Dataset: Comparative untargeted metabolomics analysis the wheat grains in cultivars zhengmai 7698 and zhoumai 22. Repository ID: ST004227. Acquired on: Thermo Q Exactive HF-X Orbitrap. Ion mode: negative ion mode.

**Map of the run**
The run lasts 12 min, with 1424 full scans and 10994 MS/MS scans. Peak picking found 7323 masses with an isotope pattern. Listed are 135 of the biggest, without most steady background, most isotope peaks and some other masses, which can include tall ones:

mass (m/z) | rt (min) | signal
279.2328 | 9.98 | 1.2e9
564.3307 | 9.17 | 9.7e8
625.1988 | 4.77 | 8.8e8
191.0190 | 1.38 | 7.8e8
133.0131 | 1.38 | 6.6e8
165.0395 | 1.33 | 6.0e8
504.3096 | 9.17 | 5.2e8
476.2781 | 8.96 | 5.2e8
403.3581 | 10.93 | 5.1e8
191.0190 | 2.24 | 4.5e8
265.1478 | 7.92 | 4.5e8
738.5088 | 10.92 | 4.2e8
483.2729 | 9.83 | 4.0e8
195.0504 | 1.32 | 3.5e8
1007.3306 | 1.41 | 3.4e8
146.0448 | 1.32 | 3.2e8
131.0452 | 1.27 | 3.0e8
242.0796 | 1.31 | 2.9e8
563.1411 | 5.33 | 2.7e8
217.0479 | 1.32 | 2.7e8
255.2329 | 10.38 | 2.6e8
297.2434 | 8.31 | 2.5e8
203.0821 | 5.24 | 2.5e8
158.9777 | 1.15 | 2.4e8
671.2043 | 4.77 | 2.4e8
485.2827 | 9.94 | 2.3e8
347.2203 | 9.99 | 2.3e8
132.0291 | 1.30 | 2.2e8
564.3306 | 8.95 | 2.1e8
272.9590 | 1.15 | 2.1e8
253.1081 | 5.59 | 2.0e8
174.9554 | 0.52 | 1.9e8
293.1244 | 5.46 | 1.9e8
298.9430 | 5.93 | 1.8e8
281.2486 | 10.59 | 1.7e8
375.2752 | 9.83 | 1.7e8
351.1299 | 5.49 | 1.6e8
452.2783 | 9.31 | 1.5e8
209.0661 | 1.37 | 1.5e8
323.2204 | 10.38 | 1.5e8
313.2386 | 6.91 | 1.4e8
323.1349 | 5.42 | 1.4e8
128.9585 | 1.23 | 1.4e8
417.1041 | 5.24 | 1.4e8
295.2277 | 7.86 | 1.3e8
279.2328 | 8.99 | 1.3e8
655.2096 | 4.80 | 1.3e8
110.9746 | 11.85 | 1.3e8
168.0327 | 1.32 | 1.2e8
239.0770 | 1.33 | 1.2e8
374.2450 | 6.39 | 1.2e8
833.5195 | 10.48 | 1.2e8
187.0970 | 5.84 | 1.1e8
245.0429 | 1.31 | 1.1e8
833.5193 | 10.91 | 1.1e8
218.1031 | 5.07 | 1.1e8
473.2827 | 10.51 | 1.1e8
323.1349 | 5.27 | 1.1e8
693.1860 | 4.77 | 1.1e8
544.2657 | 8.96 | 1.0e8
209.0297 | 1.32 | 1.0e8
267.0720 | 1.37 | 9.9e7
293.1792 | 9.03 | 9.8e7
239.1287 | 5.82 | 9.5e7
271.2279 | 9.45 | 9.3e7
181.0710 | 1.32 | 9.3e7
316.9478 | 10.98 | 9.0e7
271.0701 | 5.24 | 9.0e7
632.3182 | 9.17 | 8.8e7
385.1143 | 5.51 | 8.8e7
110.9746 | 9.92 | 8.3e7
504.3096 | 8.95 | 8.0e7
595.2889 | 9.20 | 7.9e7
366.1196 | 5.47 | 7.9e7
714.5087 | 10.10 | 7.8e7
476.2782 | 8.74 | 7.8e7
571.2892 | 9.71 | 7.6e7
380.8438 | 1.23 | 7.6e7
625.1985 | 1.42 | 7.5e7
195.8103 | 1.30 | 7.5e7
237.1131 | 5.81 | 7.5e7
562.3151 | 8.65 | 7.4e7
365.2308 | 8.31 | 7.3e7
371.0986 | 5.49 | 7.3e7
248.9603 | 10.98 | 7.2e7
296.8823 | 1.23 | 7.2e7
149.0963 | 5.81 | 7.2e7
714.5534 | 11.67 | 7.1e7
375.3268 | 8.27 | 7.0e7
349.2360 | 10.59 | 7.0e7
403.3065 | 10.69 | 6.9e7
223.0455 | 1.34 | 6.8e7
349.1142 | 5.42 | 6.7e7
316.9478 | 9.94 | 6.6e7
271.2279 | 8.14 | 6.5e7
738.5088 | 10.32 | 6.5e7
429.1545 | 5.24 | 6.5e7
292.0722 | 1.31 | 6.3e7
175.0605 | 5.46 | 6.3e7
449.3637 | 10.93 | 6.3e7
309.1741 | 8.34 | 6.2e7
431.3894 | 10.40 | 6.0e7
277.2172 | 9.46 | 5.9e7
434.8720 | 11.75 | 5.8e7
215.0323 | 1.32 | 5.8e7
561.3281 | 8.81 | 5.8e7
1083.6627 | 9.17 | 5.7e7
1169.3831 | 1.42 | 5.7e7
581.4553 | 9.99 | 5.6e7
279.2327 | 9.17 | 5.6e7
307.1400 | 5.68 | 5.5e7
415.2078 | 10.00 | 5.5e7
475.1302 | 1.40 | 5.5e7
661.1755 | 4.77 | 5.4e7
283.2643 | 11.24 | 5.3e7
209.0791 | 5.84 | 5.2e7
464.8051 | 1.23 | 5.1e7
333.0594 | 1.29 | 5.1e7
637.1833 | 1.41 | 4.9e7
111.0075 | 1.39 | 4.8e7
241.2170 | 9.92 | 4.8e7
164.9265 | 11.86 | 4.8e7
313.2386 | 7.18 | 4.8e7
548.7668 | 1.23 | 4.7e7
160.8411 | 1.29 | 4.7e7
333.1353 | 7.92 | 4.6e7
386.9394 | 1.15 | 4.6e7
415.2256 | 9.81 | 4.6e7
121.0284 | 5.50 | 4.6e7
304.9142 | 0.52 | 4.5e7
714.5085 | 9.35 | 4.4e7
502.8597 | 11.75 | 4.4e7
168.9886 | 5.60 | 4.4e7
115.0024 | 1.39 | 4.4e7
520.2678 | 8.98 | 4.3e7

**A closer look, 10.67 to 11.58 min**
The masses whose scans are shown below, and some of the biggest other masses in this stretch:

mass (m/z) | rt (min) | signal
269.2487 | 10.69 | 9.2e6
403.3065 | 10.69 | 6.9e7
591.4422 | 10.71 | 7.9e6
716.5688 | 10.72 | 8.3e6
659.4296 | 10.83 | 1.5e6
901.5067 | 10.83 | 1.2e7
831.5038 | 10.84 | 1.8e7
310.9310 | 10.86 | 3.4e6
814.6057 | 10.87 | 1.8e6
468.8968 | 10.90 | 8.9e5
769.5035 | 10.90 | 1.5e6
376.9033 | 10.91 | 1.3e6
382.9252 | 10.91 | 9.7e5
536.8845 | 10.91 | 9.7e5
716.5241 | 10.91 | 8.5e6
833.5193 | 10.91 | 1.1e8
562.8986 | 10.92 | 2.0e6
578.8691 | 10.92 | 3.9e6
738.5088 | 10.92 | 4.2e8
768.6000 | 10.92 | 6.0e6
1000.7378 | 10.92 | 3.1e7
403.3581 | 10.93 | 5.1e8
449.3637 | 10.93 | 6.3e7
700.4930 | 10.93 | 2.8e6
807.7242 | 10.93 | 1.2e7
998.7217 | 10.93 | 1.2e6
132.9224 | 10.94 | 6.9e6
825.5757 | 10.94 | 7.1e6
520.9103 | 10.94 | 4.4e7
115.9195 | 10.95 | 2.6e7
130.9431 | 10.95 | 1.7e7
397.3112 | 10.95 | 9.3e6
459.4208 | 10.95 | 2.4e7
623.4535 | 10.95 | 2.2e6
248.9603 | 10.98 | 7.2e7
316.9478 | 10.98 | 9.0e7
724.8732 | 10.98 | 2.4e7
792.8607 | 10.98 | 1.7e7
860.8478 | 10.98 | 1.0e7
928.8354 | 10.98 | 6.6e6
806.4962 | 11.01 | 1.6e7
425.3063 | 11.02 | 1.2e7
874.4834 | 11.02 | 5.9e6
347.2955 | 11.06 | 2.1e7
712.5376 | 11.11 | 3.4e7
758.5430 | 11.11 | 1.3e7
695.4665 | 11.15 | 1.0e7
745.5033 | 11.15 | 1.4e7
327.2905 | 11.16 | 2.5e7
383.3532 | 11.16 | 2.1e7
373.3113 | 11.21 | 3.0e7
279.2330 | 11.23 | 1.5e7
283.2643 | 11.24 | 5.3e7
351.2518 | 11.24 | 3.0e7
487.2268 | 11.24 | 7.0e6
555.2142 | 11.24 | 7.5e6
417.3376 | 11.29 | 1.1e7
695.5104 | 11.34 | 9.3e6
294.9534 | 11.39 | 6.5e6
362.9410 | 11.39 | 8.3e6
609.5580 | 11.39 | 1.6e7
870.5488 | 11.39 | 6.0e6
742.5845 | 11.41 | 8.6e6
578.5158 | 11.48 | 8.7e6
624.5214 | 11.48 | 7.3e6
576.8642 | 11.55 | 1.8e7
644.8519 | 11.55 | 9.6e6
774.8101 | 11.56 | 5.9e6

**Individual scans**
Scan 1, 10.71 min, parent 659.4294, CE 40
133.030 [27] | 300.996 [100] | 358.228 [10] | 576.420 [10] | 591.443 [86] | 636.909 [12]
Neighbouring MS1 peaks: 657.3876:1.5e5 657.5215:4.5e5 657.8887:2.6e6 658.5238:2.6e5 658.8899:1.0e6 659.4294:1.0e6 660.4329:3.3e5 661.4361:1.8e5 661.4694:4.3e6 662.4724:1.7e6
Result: Tentative composition C40H60NaO6-. Another ion of the same compound would help confirm this.

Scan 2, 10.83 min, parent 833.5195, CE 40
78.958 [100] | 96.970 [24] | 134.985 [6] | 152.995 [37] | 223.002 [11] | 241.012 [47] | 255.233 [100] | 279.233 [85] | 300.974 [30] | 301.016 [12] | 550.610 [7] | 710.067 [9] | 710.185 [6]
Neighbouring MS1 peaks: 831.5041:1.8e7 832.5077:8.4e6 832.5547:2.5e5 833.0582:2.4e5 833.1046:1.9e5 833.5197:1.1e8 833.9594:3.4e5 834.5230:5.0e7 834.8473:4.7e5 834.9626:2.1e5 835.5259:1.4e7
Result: Likely formula C43H79O13P ([M-H]-, ion C43H78O13P-). Likely class: Glycerophospholipids.
Peak formulas, by exact mass:
- 78.958: O3P-
- 96.970: H2O4P-
- 134.985: C3H4O4P-
- 152.995: C3H6O5P-
- 300.974: C10H6O9P-

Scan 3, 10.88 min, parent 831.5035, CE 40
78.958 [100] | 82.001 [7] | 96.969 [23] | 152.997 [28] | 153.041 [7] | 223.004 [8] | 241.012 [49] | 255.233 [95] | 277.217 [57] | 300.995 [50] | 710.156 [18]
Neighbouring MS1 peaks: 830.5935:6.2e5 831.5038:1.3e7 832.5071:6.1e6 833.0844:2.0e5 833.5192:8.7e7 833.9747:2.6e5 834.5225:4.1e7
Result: Likely formula C43H77O13P ([M-H]-, ion C43H76O13P-). Likely class: Glycerophospholipids.
Peak formulas, by exact mass:
- 78.958: O3P-
- 96.969: H2O4P-
- 300.995: C7H10O11P-

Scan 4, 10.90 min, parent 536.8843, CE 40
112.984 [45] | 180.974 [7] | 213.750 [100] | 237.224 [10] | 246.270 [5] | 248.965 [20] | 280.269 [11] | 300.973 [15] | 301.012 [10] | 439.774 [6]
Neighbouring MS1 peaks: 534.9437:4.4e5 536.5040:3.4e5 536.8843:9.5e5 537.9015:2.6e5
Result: Reads as inorganic or metal-containing ion.

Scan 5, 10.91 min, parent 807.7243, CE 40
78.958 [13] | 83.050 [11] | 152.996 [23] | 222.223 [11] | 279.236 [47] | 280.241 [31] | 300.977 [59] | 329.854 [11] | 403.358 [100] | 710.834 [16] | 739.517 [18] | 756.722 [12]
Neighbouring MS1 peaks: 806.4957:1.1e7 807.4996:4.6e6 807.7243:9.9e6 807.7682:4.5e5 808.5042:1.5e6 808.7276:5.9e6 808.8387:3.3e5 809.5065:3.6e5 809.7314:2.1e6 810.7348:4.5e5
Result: Tentative composition C54H95O4-. Another ion of the same compound would help confirm this. Some main peaks are unassigned, so the spectrum may be mixed.

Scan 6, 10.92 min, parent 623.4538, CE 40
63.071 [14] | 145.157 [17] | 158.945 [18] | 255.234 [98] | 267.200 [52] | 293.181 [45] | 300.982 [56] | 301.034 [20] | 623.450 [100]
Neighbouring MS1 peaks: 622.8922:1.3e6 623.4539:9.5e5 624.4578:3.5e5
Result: Tentative composition C36H63O8-. A better scan would help confirm this. The spectrum may be mixed.

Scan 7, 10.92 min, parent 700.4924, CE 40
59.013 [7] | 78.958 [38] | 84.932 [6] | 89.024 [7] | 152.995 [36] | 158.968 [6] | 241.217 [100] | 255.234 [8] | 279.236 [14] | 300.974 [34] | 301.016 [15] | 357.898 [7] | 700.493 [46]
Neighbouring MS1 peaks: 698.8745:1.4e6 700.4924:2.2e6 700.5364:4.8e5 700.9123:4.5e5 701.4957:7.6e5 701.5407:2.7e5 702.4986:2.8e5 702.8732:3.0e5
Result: The ion is C38H71NO8P-. A better scan would help confirm this.

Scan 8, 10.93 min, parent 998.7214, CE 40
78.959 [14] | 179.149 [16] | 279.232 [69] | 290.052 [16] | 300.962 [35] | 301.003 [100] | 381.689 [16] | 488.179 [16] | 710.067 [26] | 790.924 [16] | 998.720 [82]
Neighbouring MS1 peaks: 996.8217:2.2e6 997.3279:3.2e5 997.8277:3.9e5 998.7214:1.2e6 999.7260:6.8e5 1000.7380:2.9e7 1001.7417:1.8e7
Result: Tentative composition C59H101NO9P-.
Peak formulas, by exact mass:
- 78.959: O3P-
- 279.232: C18H31O2-
- 488.179: C25H31NO7P-
- 998.720: C59H101NO9P- (precursor)
Candidates for C59H102NO9P [M-H]-, with the chance of each:
- CCCCCC=CCC=CCC=CCCCCC(=O)NCCOP(=O)(O)OCC(COC(=O)CCCCCCCC=CC=CCCCCCC)OC(=O)CCCCCCCC=CC=CCCCCCC (8%)
- CCCCCC=CCC=CCC=CCCCCC(=O)NCCOP(=O)(O)OCC(COC(=O)CCCCCCCC=CC=CCCCCCC)OC(=O)CCCCCCCC=CCC=CCCCCC (4%)
- CCCCCC=CCC=CCC=CCCCCC(=O)NCCOP(=O)(O)OCC(COC(=O)CCCCCCCC=CCC=CCCCCC)OC(=O)CCCCCCCC=CC=CCCCCCC (4%)
- CCCCCC=CCC=CCC=CCC=CCCCC(=O)NCCOP(=O)(O)OCC(COC(=O)CCCCCCCC=CCC=CCCCCC)OC(=O)CCCCC=CCCCCCCCCC (4%)
- CCCCCC=CCC=CCC=CCC=CCCCC(=O)NCCOP(=O)(O)OCC(COC(=O)CCCCCCCC=CCC=CCCCCC)OC(=O)CCCCCCCC=CCCCCCC (3%)
- not listed (77%)

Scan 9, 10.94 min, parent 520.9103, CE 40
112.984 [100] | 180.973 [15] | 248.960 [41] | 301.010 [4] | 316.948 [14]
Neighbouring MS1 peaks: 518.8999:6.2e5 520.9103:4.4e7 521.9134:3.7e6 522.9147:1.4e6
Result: Reads as inorganic or metal-containing ion.

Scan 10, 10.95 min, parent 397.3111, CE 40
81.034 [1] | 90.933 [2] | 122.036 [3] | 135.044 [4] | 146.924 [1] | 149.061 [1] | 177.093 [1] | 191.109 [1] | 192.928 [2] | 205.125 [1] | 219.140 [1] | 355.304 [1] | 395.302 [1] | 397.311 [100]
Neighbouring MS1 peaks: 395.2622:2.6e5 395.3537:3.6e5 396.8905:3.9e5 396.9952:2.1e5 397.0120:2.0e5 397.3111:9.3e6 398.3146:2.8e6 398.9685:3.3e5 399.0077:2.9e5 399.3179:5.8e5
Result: Likely formula C27H42O2 ([M-H]-, ion C27H41O2-).

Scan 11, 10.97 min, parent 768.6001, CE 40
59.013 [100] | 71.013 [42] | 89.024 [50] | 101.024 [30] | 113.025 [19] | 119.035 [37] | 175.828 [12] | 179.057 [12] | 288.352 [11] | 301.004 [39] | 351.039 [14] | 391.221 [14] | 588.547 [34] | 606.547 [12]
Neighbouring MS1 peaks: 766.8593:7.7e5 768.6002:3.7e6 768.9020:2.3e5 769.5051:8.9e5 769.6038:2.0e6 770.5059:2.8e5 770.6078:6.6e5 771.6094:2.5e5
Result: Likely the lipid HexCer 38:2;O3 (C44H83NO9, [M-H]-).
Peak formulas, by exact mass:
- 59.013: C2H3O2-
- 71.013: C3H3O2-
- 89.024: C3H5O3-
- 101.024: C4H5O3-
- 179.057: C9H9NO3-•
- 588.547: C42H70N-

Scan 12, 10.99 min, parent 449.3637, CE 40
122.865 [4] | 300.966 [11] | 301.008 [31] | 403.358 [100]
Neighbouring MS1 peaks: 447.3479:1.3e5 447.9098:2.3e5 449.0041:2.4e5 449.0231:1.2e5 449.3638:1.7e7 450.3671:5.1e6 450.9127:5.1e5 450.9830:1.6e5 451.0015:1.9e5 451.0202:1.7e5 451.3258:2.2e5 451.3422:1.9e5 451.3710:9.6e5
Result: Tentative composition C28H49O4-. Another ion of the same compound would help confirm this.

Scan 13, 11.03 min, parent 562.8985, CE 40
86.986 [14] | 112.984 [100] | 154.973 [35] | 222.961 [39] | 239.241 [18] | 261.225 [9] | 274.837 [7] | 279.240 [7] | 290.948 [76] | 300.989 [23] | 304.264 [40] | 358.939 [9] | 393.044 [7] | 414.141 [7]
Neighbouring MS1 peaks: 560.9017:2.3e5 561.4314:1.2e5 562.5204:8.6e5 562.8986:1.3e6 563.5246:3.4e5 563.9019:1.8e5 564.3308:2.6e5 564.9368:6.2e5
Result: Reads as inorganic or metal-containing ion.

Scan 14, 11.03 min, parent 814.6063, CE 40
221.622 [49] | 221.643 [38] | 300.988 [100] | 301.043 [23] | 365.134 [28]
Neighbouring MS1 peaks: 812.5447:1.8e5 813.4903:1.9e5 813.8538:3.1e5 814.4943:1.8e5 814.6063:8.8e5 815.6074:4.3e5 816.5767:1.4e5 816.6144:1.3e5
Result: Comes out with scan 11, and together they fit one molecule, C44H83NO9, as [M-H]- there and [M+HCOO]- here. That would make the ion C45H84NO11-.

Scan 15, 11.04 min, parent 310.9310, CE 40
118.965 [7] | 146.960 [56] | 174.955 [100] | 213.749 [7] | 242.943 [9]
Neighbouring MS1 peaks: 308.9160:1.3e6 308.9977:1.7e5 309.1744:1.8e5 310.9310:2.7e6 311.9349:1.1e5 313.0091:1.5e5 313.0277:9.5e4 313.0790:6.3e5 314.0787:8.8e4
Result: Reads as inorganic or metal-containing ion.

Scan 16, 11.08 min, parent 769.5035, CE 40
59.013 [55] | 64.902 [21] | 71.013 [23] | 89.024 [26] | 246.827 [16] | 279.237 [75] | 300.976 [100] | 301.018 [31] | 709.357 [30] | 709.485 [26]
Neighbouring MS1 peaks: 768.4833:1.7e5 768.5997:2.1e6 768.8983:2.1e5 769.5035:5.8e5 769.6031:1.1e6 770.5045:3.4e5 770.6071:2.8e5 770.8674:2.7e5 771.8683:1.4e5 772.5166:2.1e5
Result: Tentative composition C42H74O10P-. A better scan would help confirm this. The spectrum may be mixed.

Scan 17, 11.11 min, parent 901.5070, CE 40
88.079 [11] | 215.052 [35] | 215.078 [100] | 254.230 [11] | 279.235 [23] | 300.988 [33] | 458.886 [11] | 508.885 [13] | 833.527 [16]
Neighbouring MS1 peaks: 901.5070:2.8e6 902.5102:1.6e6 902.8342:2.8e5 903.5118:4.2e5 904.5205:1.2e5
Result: Tentative composition C46H78O15P-. Another ion of the same compound would help confirm this.

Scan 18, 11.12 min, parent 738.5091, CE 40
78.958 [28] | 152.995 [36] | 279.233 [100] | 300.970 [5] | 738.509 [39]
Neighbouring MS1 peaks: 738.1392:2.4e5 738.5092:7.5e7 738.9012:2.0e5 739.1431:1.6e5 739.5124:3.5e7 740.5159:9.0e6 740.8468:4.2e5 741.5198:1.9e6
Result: Tentative composition C41H73NO8P-. This spectrum alone may not be enough to confirm it.

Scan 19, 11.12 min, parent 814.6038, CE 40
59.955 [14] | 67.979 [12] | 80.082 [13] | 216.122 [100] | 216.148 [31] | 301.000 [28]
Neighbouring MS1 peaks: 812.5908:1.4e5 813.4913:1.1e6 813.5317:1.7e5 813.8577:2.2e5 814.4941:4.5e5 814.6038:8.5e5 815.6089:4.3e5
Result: Elutes with scan 11, and together they fit one molecule, C44H83NO9, as [M-H]- there and [M+HCOO]- here. So this ion is probably C45H84NO11-.
Peak formulas, by exact mass:
- 216.122: C10H18NO4-

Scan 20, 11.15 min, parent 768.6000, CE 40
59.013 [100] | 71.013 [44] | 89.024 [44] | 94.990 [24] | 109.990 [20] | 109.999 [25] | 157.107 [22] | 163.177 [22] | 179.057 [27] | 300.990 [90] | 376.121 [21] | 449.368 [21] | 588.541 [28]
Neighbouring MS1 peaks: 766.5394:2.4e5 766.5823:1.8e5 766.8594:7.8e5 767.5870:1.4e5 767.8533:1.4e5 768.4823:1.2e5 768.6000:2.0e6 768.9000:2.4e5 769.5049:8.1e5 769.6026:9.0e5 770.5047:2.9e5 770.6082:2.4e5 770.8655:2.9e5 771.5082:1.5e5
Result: Likely formula C44H83NO9 ([M-H]-, ion C44H82NO9-).
Peak formulas, by exact mass:
- 59.013: C2H3O2-
- 71.013: C3H3O2-
- 89.024: C3H5O3-
- 179.057: C9H9NO3-•

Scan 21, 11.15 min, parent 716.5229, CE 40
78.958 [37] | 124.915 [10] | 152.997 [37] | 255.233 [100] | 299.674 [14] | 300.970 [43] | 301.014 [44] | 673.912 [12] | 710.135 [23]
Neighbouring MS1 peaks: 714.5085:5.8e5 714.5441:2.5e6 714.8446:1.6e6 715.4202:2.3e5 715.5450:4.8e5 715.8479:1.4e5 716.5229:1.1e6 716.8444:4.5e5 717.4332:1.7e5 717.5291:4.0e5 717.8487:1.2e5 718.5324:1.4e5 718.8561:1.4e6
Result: Tentative composition C39H75NO8P-. A better scan would help confirm this.

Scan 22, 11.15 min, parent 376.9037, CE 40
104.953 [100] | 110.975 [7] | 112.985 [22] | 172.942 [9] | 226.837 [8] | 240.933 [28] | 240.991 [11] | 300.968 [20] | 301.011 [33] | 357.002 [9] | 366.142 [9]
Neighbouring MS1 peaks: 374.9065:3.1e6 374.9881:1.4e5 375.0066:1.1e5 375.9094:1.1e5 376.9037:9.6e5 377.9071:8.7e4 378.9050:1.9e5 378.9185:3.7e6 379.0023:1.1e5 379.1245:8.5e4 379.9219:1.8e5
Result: Reads as inorganic or metal-containing ion.

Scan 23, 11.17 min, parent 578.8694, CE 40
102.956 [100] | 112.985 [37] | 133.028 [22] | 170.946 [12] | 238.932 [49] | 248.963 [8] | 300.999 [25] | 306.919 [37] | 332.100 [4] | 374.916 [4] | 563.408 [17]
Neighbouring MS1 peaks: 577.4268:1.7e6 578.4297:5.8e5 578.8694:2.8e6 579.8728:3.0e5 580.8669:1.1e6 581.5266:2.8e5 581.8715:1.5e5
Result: Reads as inorganic or metal-containing ion.

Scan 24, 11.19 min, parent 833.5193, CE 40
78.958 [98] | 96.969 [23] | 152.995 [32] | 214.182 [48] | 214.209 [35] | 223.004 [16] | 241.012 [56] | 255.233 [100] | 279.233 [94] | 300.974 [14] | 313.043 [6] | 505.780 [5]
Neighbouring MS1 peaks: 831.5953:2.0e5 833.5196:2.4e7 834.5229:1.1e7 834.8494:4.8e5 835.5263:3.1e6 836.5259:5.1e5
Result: Tentative composition C43H78O13P-. A better scan would help confirm this.

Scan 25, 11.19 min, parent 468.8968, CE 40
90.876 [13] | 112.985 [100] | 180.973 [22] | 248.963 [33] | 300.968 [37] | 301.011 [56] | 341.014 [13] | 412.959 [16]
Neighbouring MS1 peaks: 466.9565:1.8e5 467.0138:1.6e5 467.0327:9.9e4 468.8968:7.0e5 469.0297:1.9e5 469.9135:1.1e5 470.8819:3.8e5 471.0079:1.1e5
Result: Reads as inorganic or metal-containing ion.

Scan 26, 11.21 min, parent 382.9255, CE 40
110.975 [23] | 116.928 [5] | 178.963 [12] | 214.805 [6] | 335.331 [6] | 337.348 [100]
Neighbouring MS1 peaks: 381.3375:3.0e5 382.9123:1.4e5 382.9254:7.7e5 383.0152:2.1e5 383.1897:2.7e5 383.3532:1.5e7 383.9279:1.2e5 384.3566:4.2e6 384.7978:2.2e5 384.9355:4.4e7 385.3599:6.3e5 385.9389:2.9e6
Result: Reads as inorganic or metal-containing ion. A better scan would help confirm this. The spectrum may be mixed.

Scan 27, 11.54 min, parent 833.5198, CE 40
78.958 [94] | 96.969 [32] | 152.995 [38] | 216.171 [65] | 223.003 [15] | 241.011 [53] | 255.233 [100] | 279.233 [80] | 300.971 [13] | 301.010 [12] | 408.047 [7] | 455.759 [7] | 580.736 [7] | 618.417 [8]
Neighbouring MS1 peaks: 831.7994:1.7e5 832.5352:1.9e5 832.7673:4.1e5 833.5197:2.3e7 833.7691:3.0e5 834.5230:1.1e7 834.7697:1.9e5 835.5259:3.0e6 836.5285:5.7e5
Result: phosphatidylinositol; PI 16:0_18:2; C43H79O13P; [M-H]-.
Peak formulas, by exact mass:
- 78.958: O3P-
- 96.969: H2O4P-
- 152.995: C3H6O5P-
- 301.010: C11H10O8P-

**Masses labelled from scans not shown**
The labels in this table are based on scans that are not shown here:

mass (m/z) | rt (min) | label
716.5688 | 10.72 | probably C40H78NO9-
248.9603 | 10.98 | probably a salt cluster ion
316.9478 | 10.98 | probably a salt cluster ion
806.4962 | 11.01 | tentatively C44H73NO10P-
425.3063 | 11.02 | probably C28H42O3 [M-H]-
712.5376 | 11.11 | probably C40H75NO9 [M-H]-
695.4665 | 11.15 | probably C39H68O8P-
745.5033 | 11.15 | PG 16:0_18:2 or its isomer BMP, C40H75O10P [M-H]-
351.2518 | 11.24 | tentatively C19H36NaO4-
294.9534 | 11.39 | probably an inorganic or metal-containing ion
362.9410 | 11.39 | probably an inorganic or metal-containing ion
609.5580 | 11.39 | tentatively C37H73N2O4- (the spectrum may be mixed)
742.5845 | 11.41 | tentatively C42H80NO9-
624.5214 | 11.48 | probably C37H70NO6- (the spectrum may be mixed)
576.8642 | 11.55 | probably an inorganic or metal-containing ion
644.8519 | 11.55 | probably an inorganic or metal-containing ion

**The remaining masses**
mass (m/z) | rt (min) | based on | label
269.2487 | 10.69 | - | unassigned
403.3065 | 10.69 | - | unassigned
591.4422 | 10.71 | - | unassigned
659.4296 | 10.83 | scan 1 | tentatively C40H60NaO6-
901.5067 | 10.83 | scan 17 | tentatively C46H78O15P-
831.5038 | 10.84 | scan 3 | probably C43H77O13P [M-H]-
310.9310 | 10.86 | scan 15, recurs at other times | probably an inorganic or metal-containing ion (perhaps background, or a peak's tail)
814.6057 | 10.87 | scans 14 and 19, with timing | probably [M+HCOO]- of the molecule that gives 768.6000 (likely HexCer 38:2;O3)
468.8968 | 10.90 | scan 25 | probably an inorganic or metal-containing ion
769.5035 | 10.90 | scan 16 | tentatively C42H74O10P- (the spectrum may be mixed)
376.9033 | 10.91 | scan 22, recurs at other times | probably an inorganic or metal-containing ion (perhaps background, or a peak's tail)
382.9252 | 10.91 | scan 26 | probably an inorganic or metal-containing ion
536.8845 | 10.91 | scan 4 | probably an inorganic or metal-containing ion
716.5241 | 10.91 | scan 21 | tentatively C39H75NO8P-
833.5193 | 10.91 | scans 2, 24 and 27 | PI 16:0_18:2, C43H79O13P [M-H]-
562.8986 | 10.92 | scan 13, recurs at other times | probably an inorganic or metal-containing ion (perhaps background, or a peak's tail)
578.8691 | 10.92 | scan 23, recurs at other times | probably an inorganic or metal-containing ion (perhaps background, or a peak's tail)
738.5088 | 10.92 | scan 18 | tentatively C41H73NO8P-
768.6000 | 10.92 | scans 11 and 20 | likely HexCer 38:2;O3, C44H83NO9 [M-H]-
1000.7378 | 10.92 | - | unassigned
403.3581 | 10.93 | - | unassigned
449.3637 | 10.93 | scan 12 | tentatively C28H49O4-
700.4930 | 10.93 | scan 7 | probably C38H71NO8P-
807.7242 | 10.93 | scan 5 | tentatively C54H95O4- (the spectrum may be mixed)
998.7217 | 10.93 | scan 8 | tentatively C59H101NO9P-
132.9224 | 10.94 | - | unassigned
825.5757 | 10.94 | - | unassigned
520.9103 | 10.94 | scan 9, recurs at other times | probably an inorganic or metal-containing ion (perhaps background, or a peak's tail)
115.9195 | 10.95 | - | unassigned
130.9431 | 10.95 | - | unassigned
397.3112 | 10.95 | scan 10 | probably C27H42O2 [M-H]-
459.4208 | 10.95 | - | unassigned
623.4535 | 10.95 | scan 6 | tentatively C36H63O8- (the spectrum may be mixed)
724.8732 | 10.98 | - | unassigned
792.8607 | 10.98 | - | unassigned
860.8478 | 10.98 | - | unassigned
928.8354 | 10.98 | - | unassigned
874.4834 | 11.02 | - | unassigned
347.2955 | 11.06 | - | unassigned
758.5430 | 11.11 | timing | probably [M+HCOO]- of the molecule that gives 712.5376 (C40H75NO9)
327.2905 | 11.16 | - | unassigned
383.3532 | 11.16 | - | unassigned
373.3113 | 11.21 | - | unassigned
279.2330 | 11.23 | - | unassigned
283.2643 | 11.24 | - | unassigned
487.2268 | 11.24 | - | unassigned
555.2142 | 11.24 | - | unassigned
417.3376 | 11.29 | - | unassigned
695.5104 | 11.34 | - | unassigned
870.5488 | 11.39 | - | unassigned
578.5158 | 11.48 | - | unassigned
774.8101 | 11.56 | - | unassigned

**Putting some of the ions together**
- At 10.92 min, 2 masses probably come from one molecule, likely HexCer 38:2;O3 (C44H83NO9): 768.6000 [M-H]- and 814.6057 [M+HCOO]-.
- At 11.11 min, 2 masses probably come from one molecule, C40H75NO9: 712.5376 [M-H]- and 758.5430 [M+HCOO]-.